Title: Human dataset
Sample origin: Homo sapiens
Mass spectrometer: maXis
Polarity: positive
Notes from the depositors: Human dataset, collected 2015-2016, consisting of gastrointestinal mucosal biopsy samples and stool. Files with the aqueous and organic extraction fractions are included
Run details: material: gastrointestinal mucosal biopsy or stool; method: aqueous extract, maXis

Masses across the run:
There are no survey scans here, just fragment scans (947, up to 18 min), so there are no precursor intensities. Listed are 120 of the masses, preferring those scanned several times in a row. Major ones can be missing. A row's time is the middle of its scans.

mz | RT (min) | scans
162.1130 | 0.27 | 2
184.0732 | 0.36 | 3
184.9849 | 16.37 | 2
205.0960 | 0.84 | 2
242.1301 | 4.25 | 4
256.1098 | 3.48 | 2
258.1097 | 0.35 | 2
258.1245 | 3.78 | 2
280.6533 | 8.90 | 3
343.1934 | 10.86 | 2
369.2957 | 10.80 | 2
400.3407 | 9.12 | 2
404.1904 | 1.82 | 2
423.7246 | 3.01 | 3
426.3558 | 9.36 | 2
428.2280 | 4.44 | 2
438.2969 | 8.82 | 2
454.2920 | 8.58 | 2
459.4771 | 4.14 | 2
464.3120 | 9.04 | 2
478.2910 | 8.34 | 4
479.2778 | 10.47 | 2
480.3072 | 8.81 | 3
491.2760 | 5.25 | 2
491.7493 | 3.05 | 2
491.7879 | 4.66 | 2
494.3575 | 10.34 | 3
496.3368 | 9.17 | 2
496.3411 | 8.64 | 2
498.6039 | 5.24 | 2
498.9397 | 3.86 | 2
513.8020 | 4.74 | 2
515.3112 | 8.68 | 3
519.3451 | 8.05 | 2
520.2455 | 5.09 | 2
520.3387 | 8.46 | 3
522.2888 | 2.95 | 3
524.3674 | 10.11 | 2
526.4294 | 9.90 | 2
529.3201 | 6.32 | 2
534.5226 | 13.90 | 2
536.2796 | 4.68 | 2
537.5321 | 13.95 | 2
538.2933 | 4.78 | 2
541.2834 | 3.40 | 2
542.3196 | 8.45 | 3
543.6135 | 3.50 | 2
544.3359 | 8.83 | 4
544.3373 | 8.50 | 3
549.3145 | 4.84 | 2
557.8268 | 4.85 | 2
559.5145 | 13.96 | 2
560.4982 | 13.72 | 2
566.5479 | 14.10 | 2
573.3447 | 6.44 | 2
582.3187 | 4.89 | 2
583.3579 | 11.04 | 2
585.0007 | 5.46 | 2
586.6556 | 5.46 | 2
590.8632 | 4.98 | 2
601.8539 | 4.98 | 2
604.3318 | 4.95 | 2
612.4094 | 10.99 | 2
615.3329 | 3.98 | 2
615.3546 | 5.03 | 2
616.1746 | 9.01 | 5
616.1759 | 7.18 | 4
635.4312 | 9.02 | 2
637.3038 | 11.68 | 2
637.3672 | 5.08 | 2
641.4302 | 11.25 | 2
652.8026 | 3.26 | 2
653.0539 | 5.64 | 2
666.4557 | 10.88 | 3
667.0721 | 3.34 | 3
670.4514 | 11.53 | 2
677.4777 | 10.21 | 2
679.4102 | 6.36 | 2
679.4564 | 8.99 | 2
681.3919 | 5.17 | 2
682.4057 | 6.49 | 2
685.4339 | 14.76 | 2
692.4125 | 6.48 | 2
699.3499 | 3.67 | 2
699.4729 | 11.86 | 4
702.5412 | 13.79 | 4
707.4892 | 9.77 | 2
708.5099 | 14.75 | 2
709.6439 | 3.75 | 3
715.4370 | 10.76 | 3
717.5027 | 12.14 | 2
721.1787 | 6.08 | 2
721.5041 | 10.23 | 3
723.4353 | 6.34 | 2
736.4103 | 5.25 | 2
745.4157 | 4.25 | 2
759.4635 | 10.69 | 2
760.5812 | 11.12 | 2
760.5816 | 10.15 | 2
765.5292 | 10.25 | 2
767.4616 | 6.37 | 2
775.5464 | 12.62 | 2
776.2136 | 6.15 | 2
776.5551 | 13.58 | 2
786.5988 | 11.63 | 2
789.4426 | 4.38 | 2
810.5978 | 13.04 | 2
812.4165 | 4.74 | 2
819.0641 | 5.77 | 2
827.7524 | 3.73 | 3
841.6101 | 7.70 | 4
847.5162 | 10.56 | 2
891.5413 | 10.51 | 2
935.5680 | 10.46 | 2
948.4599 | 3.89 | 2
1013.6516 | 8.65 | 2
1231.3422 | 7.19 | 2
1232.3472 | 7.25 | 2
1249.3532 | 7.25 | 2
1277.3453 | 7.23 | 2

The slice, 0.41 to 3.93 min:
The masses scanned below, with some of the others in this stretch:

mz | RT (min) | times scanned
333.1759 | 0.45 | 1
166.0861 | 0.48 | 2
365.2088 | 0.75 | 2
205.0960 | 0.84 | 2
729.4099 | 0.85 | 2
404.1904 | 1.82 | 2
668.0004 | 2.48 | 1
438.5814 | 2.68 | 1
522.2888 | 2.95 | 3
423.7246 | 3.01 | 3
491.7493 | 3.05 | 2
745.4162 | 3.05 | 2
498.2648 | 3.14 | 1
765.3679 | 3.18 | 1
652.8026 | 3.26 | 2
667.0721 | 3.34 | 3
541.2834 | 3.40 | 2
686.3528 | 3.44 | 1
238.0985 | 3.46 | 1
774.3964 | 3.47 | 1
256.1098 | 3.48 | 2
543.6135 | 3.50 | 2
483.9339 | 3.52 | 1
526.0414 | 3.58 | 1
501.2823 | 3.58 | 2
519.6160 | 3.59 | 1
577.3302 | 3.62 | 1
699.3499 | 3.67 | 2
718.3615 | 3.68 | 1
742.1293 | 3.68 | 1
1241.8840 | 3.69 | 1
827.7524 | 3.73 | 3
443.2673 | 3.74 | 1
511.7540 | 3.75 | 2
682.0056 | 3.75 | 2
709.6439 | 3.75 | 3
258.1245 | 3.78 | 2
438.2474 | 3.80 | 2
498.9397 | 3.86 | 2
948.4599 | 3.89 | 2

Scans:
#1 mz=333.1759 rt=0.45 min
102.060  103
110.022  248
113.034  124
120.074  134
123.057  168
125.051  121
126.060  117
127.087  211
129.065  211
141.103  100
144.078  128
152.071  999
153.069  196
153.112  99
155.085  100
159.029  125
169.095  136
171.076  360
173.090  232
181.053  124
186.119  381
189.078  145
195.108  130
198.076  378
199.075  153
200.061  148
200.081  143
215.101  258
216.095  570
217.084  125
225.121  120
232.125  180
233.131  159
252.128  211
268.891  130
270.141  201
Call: C13H25N4O6+; most likely C13H24N4O6 as [M+H]+. No structure assigned. A better scan would help confirm this.
Chance of each structure for C13H24N4O6 [M+H]+:
Thr-Asn-Val, CC(C)C(NC(=O)C(CC(N)=O)NC(=O)C(N)C(C)O)C(=O)O: 0.41
not listed: 0.59
Peak formulas, by exact mass:
113.034 C4H5N2O2+
127.087 C6H11N2O+
141.103 C7H13N2O+ (loss of C6H12N2O5)
144.078 C5H10N3O2+ (loss of C8H15NO4)
152.071 C8H10NO2+ (loss of C5H15N3O4)
159.029 C6H7O5+ (loss of C7H18N4O)
171.076 C7H11N2O3+ (loss of C6H14N2O3)
189.078 C8H13O5+ (loss of C5H12N4O)
195.108 C5H15N4O4+ (loss of C8H10O2)
198.076 C9H12NO4+ (loss of C4H13N3O2)
200.081 C11H10N3O+
215.101 C9H15N2O4+ (loss of C4H10N2O2)
217.084 C8H13N2O5+ (loss of C5H12N2O)
225.121 C6H17N4O5+ (loss of C7H8O)

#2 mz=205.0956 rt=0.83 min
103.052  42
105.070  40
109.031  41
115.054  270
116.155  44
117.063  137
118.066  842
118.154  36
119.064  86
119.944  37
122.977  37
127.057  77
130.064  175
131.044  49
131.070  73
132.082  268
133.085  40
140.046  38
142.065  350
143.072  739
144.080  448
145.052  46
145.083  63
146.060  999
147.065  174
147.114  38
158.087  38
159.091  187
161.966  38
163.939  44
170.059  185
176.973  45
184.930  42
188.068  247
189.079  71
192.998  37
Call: Likely Tryptophan, NC(Cc1c[nH]c2ccccc12)C(=O)O (C11H12N2O2, [M+H]+). Likely class: Indoles and derivatives.
Chance of each structure for C11H12N2O2 [M+H]+:
Tryptophan, NC(Cc1c[nH]c2ccccc12)C(=O)O: 0.71
not listed: 0.29
Peak formulas, by exact mass:
105.070 C8H9+ (loss of C3H4N2O2)
115.054 C9H7+ (loss of C2H6N2O2)
118.066 C8H8N+ (loss of C3H5NO2)
130.064 C9H8N+ indolylmethyl (quinolinium)
132.082 C9H10N+ (loss of C2H3NO2)
142.065 C10H8N+ (loss of CH5NO2)
144.080 C10H10N+ (loss of CH3NO2)
146.060 C9H8NO+ (loss of C2H5NO)
159.091 C10H11N2+ tryptophan immonium

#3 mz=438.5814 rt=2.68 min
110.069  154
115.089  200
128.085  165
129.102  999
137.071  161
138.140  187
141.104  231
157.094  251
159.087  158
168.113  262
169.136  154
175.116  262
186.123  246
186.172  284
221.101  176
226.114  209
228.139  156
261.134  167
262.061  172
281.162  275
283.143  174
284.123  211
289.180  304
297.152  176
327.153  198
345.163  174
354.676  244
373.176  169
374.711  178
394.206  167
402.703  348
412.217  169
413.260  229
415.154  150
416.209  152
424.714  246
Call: By mass alone: 141.104 C7H13N2O+. No confident formula. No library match.

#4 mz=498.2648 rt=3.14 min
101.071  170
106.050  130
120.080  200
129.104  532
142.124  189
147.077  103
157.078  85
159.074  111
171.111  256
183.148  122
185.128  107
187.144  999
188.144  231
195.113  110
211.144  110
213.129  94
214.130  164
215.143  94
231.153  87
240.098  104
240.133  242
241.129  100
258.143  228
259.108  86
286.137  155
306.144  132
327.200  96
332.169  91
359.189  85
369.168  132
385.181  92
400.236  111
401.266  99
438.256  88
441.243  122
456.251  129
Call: By mass alone: 129.104 C6H13N2O+, 106.050 C3H8NO3+, 101.071 C4H9N2O+. No confident formula. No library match.

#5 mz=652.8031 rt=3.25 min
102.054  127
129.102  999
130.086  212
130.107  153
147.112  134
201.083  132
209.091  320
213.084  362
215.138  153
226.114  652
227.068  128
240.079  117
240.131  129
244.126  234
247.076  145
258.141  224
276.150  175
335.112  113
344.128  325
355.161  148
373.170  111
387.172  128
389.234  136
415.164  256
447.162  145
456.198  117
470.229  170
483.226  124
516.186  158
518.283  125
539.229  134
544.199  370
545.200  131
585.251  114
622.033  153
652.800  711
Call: By mass alone: 147.112 C6H15N2O2+, 102.054 C4H8NO2+. No confident formula. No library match.

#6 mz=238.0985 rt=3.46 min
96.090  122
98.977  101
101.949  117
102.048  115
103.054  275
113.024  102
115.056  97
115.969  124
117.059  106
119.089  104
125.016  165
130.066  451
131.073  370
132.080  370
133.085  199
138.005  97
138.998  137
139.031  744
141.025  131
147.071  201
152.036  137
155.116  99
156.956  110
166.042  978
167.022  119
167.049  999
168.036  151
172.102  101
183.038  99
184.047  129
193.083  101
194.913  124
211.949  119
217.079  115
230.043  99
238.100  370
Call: Composition C13H17ClNO+; not identified further.

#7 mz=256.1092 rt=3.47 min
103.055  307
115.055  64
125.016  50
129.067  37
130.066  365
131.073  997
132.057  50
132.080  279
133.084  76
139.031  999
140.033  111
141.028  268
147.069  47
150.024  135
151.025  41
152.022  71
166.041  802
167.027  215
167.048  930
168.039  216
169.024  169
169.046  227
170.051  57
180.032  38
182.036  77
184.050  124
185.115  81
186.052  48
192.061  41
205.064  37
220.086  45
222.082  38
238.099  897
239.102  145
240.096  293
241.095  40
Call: Likely Radafaxine, CC1NC(C)(C)COC1(O)c1cccc(Cl)c1 (C13H18ClNO2, [M+H]+).
Chance of each structure for C13H18ClNO2 [M+H]+:
Radafaxine, CC1NC(C)(C)COC1(O)c1cccc(Cl)c1: 0.77
hydroxybupropion, CC(NC(C)(C)CO)C(=O)c1cccc(Cl)c1: 0.12
2-(4-chlorophenyl)-3,5,5-trimethylmorpholin-2-ol, CC1NC(C)(C)COC1(O)c1ccc(Cl)cc1: 0.04
not listed: 0.07
Peak formulas, by exact mass:
103.055 C8H7+ (loss of C5H12ClNO2)
115.055 C9H7+
125.016 C7H6Cl+ chlorobenzyl
130.066 C9H8N+
132.057 C6H11ClN+ (loss of C7H8O2)
132.080 C9H10N+ (loss of C4H9ClO2)
139.031 C8H8Cl+ (loss of C5H11NO2)
166.041 C9H9ClN+ (loss of C4H10O2)
167.027 C9H8ClO+ (loss of C4H11NO)
182.036 C9H9ClNO+ (loss of C4H10O)
238.099 C13H17ClNO+ (loss of H2O)

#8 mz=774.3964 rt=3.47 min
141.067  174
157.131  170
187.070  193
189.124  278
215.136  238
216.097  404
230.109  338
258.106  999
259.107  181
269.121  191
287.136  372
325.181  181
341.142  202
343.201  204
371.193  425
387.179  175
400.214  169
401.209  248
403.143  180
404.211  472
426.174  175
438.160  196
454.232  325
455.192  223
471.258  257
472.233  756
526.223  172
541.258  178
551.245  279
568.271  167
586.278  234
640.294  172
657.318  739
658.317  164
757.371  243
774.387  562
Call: Losses from the precursor: NH3 to 757.371. No confident formula. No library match.

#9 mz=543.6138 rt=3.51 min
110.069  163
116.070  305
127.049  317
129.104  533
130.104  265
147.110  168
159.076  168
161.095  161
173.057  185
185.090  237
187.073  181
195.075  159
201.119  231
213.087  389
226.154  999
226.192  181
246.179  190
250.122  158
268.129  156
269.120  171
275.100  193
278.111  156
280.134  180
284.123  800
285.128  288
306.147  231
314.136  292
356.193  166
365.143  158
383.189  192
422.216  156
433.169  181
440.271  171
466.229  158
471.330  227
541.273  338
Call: By mass alone: 129.104 C6H13N2O+, 116.070 C5H10NO2+. No confident formula. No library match.

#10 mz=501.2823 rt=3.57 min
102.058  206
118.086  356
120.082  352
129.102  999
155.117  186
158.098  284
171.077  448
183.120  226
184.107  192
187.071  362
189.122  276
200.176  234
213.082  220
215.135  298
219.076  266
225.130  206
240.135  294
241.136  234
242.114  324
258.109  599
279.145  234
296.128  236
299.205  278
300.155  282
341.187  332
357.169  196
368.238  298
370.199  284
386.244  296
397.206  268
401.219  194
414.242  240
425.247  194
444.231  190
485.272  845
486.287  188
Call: By mass alone: 120.082 C8H10N+, 118.086 C5H12NO2+. No confident formula. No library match.

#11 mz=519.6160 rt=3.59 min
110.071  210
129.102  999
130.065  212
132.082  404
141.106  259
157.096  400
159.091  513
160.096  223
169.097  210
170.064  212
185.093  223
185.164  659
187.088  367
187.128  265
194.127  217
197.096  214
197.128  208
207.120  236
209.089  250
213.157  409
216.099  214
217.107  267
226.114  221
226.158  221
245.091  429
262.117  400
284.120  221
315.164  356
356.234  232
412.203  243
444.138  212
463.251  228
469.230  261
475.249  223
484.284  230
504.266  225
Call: By mass alone: 132.082 C9H10N+, 130.065 C9H8N+. No confident formula. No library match.

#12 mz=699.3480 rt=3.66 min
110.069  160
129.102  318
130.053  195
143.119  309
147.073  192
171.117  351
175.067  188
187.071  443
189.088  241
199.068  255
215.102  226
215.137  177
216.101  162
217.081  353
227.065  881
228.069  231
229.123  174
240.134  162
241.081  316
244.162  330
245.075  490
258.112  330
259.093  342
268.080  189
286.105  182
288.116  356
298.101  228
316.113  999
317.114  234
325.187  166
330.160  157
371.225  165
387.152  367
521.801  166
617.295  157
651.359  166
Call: By mass alone: 171.117 C13H15+, 143.119 C7H15N2O+. No confident formula. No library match.

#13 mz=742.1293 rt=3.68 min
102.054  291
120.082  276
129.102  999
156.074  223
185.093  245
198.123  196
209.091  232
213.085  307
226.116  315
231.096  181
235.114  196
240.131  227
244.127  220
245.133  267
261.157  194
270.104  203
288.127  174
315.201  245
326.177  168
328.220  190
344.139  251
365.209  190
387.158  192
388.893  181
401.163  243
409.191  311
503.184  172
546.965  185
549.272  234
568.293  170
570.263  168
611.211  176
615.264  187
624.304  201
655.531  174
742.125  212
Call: By mass alone: 120.082 C8H10N+, 102.054 C4H8NO2+. No confident formula. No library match.

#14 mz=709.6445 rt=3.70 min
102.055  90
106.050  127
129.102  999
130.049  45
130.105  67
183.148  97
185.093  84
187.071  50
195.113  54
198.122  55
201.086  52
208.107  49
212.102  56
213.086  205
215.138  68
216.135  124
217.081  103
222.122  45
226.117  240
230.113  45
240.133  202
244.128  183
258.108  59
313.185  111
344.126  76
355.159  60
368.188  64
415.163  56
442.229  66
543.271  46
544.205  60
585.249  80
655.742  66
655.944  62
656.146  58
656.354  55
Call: By mass alone: 106.050 C3H8NO3+, 102.055 C4H8NO2+. No confident formula. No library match.

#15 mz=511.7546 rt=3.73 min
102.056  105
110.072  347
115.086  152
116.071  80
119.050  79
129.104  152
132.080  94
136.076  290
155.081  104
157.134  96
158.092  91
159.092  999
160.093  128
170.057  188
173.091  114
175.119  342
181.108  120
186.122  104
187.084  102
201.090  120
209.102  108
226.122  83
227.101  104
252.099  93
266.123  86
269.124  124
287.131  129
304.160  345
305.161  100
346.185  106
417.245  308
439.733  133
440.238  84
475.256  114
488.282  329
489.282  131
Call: By mass alone: 129.104 C6H13N2O+, 116.071 C5H10NO2+, 115.086 C5H11N2O+, 102.056 C4H8NO2+. No confident formula. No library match.

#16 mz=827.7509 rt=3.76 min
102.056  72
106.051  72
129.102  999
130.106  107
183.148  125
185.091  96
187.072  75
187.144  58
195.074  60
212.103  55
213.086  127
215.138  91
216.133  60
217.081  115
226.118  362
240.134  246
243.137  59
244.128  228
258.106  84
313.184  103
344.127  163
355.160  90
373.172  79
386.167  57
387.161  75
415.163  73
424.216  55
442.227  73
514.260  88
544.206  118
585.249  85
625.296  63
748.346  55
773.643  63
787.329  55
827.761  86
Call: By mass alone: 106.051 C3H8NO3+, 102.056 C4H8NO2+. No confident formula. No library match.

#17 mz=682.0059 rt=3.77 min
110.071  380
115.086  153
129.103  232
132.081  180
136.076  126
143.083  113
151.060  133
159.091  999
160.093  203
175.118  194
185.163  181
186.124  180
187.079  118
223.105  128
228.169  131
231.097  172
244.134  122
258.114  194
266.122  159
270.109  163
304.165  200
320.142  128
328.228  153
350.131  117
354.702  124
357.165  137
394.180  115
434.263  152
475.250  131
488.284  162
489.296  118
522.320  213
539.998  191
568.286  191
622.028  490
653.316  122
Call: By mass alone: 132.081 C9H10N+, 115.086 C5H11N2O+. No confident formula. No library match.

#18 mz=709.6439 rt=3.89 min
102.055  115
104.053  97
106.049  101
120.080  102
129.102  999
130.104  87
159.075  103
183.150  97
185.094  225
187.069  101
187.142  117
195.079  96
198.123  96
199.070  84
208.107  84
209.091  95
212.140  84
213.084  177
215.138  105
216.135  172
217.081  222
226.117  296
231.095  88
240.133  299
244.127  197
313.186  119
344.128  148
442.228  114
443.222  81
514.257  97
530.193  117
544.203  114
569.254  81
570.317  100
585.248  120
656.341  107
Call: By mass alone: 106.049 C3H8NO3+, 102.055 C4H8NO2+. No confident formula. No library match.

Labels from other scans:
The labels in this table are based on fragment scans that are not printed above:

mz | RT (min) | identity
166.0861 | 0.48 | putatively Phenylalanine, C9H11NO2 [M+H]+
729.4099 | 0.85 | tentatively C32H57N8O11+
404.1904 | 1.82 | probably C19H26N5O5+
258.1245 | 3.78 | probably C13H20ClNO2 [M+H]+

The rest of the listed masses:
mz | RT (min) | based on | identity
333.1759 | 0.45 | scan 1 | probably C13H24N4O6 [M+H]+
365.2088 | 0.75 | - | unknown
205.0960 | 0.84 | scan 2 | likely Tryptophan, C11H12N2O2 [M+H]+
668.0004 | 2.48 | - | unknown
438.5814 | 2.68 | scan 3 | unknown
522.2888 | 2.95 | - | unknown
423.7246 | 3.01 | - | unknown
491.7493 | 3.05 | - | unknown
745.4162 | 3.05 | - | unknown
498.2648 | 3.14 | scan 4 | unknown
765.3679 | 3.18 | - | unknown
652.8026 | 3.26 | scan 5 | unknown
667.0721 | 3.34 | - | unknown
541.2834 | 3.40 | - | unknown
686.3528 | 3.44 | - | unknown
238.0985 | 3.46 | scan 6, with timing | probably [M+H-H2O]+ of the molecule that gives 256.1098 (likely Radafaxine)
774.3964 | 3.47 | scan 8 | unknown
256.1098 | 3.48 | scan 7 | likely Radafaxine, C13H18ClNO2 [M+H]+
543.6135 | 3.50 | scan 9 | unknown
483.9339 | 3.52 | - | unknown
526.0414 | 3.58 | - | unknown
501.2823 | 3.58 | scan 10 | unknown
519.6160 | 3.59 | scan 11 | unknown
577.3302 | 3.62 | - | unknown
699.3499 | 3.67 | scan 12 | unknown
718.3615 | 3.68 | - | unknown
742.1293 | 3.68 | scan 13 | unknown
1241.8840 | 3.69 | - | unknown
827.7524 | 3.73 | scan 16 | unknown
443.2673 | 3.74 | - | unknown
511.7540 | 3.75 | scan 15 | unknown
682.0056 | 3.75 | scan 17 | unknown
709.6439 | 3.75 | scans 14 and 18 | unknown
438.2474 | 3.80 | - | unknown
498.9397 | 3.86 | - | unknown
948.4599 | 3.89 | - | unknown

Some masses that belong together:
- At 3.48 min, 2 masses probably come from one molecule, likely Radafaxine (C13H18ClNO2): 256.1098 [M+H]+ and 238.0985 [M+H-H2O]+.